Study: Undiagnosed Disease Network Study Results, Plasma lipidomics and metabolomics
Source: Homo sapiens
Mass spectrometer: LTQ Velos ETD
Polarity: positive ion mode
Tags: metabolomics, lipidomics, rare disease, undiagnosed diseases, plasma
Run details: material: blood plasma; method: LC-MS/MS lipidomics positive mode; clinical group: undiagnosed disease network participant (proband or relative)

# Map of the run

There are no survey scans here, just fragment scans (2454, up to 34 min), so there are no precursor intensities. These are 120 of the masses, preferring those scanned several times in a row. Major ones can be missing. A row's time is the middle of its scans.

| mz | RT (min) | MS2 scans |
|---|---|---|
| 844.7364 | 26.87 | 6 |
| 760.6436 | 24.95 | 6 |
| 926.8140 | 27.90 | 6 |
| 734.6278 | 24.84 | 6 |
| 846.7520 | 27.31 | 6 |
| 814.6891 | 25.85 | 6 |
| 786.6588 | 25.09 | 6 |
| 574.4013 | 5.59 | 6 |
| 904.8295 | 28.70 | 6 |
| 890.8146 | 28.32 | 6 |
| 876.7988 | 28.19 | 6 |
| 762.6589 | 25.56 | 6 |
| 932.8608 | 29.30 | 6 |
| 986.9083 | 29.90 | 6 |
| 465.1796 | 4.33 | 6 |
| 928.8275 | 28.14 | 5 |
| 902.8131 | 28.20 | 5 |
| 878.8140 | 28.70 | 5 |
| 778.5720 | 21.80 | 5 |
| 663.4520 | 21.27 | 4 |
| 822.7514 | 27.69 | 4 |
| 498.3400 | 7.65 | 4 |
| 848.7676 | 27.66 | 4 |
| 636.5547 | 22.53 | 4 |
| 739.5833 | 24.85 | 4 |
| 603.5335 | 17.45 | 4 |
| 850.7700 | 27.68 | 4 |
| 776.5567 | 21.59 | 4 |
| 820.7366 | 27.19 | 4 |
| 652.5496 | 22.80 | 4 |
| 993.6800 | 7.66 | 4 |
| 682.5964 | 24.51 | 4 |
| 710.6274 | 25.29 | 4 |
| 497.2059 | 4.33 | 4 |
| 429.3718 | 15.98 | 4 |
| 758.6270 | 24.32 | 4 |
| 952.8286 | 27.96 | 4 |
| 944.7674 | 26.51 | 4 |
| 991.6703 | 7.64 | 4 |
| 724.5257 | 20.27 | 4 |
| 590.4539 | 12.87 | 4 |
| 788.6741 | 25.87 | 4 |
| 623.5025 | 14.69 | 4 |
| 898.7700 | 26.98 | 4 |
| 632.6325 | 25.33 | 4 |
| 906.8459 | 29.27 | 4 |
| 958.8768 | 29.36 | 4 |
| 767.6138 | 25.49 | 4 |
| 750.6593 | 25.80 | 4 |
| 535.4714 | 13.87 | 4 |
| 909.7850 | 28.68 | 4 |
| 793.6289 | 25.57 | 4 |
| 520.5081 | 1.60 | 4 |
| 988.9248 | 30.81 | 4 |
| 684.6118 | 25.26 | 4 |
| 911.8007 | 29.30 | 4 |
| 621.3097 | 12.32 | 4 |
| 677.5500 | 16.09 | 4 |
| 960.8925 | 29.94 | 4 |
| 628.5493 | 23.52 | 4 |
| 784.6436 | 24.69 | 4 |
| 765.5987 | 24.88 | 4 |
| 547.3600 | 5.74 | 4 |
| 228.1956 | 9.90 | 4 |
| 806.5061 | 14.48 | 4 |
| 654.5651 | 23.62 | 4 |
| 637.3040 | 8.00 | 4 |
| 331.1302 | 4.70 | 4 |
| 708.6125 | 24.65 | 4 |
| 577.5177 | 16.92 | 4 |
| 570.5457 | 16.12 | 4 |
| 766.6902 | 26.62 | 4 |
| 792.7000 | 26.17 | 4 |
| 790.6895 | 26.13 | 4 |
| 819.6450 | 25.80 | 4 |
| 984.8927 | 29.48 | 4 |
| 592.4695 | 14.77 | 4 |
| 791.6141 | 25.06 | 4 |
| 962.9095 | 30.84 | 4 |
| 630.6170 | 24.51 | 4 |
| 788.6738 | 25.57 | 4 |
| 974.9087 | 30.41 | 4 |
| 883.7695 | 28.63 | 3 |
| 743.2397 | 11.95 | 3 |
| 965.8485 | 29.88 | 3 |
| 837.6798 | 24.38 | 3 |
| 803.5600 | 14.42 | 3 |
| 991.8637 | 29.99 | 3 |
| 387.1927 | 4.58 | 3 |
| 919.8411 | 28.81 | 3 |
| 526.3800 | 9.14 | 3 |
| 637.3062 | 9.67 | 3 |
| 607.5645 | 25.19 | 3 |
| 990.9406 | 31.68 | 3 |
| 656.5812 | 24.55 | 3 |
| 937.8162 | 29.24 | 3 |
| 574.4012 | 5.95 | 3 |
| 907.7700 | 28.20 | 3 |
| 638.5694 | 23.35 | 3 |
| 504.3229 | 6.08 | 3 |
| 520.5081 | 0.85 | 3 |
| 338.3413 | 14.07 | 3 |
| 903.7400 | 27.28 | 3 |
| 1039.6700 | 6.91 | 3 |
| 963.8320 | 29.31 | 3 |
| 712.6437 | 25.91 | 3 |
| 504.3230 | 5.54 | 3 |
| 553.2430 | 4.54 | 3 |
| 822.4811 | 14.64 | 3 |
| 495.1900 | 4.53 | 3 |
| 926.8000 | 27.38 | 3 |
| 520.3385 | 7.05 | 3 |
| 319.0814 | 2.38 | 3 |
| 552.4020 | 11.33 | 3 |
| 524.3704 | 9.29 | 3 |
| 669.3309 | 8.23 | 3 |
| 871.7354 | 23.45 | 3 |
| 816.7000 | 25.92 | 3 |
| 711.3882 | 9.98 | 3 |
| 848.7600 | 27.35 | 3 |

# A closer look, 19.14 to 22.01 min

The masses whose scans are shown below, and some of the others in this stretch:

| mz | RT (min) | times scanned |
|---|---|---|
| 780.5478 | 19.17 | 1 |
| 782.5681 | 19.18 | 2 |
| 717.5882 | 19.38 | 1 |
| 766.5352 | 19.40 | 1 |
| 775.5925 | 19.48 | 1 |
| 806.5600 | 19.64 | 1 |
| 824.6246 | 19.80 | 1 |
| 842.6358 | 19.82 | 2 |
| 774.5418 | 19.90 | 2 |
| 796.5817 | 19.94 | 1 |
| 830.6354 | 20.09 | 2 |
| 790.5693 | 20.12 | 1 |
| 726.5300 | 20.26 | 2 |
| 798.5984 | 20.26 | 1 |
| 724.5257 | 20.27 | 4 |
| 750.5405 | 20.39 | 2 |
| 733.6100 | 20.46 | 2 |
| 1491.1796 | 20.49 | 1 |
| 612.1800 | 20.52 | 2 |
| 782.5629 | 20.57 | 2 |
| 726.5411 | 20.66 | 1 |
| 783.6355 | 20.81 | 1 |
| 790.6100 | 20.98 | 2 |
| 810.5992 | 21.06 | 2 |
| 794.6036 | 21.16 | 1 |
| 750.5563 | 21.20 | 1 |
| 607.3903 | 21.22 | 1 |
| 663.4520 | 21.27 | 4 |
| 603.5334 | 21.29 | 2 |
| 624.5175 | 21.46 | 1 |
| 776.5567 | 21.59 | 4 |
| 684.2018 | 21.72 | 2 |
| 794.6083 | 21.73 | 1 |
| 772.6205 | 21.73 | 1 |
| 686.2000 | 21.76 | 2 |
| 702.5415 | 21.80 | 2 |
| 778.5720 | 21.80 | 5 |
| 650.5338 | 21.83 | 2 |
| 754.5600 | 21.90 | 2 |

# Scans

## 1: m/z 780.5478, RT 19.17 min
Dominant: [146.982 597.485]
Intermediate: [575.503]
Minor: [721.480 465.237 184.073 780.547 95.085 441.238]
C42H80NNaO8P+; most likely C42H80NO8P as [M+Na]+. No structure assigned. (p = 0.83).
Assigned peaks: 780.547 C42H80NNaO8P+ precursor | 721.480 C39H71NaO8P+ (loss of C3H9N) | 465.237 C23H39NaO6P+ | 146.982 C2H5NaO4P+

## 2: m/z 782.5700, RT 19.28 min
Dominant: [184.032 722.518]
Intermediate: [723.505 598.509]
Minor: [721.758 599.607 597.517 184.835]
Best ion formula, uncertain: C44H81NO8P+. This scan alone may not settle the call.

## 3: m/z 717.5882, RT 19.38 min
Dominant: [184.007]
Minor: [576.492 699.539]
Best ion formula, uncertain: C40H82N2O6P+. This scan alone may not settle the call.

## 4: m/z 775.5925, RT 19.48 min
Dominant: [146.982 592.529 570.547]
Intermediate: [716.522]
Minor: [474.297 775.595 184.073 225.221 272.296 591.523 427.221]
Best ion formula, uncertain: C42H84N2O8P+. This scan alone may not settle the call. (p = 0.74).
Assigned peaks: 775.595 C42H84N2O8P+ precursor | 716.522 C39H75NO8P+ (loss of C3H9N) | 592.529 C37H70NO4+ | 570.547 C35H72NO4+ | 474.297 C24H45NO6P+ | 184.073 C5H15NO4P+

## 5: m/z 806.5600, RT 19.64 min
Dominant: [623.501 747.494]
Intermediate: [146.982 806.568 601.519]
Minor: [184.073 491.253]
A weak lead: PC 36:3, C44H82NO8P, [M+Na]+. This scan alone may not settle the call. (p = 0.68).
Assigned peaks: 806.568 C44H82NNaO8P+ precursor | 747.494 C41H73NaO8P+ (loss of C3H9N) | 146.982 C2H5NaO4P+

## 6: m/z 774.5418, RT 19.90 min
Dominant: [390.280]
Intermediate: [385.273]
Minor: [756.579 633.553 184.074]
Best ion formula, uncertain: C45H77NO7P+. (p = 0.60).
Assigned peaks: 390.280 C27H36NO+ | 385.273 C25H37O3+

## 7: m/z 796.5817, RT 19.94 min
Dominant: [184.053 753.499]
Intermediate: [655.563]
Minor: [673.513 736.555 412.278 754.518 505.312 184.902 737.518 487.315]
Best ion formula, uncertain: C45H83NO8P+. This scan alone may not settle the call.

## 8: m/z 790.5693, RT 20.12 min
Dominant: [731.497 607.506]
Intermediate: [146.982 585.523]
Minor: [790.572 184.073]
C44H82NNaO7P+; most likely C44H82NO7P as [M+Na]+. No structure assigned. (p = 0.77).
Assigned peaks: 790.572 C44H82NNaO7P+ precursor | 731.497 C41H73NaO7P+ (loss of C3H9N) | 146.982 C2H5NaO4P+

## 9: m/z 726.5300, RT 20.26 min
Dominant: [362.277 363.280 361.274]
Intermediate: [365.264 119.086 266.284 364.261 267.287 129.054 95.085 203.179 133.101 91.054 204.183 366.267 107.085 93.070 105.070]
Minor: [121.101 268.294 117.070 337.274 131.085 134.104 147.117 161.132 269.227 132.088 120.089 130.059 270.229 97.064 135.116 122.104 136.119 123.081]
By mass alone: 161.132 C12H17+, 147.117 C11H15+, 135.116 C10H15+, 133.101 C10H13+, 131.085 C10H11+, 129.054 C6H9O3+, 123.081 C8H11O+, 121.101 C9H13+, 119.086 C9H11+, 117.070 C9H9+, 107.085 C8H11+, 105.070 C8H9+, 95.085 C7H11+, 93.070 C7H9+, 91.054 C7H7+. Often a marker: 91.054 (benzyl or tropylium); isomers are possible.

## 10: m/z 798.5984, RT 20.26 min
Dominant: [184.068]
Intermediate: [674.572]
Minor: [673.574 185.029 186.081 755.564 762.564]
The ion is C45H85NO8P+. Some main peaks are unassigned, so the spectrum may be mixed.

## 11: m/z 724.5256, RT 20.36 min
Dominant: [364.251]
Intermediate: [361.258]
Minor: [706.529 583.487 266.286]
The ion is C41H75NO7P+. This scan alone may not settle the call. (p = 0.98)

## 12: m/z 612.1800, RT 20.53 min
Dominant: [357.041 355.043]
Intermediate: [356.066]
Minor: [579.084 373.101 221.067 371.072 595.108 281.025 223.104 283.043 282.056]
Likely siloxane background ion. This scan alone may not settle the call. (p = 0.93)

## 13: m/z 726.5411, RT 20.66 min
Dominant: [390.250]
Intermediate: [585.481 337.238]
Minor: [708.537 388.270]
Best ion formula, uncertain: C41H77NO7P+. This scan alone may not settle the call.

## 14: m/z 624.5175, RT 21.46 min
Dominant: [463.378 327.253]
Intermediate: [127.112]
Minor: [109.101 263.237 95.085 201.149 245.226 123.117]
[M+NH4]+ of TG 34:2, C37H66O6 (rule-based lipid annotation). Only the total of carbons and double bonds is known.
Assigned peaks: 463.378 C29H51O4+ | 327.253 C19H35O4+ | 263.237 C18H31O+ | 201.149 C11H21O3+ | 127.112 C8H15O+ | 109.101 C8H13+ | 95.085 C7H11+

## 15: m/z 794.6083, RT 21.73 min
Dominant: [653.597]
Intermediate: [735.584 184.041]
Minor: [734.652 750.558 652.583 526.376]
A weak lead: PC 38:3, C46H86NO8P, [M+H-H2O]+. This scan alone may not settle the call. (p = 0.52).
Assigned peaks: 653.597 C41H82O3P+

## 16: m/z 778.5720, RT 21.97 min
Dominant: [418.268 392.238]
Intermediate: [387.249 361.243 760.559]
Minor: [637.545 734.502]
Best ion formula, uncertain: C45H81NO7P+. This scan alone may not settle the call.

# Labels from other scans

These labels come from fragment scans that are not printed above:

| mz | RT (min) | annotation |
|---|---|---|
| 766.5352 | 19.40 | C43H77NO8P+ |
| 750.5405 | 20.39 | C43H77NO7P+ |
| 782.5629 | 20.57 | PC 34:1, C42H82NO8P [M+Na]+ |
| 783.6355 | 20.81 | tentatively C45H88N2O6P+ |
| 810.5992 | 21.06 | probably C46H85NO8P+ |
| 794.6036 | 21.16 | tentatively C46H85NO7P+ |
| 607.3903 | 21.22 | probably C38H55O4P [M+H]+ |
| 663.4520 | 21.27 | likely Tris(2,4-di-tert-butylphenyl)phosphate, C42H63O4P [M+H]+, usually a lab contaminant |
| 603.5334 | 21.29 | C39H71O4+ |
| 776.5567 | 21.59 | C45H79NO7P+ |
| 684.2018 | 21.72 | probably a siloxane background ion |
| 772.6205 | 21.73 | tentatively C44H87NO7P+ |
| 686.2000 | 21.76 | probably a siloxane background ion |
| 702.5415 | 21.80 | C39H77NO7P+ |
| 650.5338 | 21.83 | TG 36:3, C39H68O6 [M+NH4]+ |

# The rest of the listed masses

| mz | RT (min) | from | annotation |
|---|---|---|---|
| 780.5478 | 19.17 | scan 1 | probably C42H80NO8P [M+Na]+ |
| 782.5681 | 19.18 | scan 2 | tentatively C44H81NO8P+ |
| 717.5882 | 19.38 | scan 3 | tentatively C40H82N2O6P+ |
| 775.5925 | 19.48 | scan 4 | tentatively C42H84N2O8P+ |
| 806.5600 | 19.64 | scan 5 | tentatively PC 36:3, C44H82NO8P [M+Na]+ |
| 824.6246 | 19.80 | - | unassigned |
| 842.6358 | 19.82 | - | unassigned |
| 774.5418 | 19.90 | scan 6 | tentatively C45H77NO7P+ |
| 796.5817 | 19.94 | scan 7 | tentatively C45H83NO8P+ |
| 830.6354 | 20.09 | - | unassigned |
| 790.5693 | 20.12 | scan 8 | probably C44H82NO7P [M+Na]+ |
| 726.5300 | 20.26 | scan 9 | unassigned |
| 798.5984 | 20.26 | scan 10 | probably C45H85NO8P+ (the spectrum may be mixed) |
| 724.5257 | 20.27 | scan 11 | probably C41H75NO7P+ |
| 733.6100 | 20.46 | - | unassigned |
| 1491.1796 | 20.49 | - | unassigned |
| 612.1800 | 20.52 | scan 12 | probably a siloxane background ion |
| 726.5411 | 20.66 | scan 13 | tentatively C41H77NO7P+ |
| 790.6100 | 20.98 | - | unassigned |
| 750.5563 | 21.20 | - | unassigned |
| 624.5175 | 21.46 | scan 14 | TG 34:2, C37H66O6 [M+NH4]+ |
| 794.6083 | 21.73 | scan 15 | tentatively PC 38:3, C46H86NO8P [M+H-H2O]+ |
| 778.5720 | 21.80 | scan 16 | tentatively C45H81NO7P+ |
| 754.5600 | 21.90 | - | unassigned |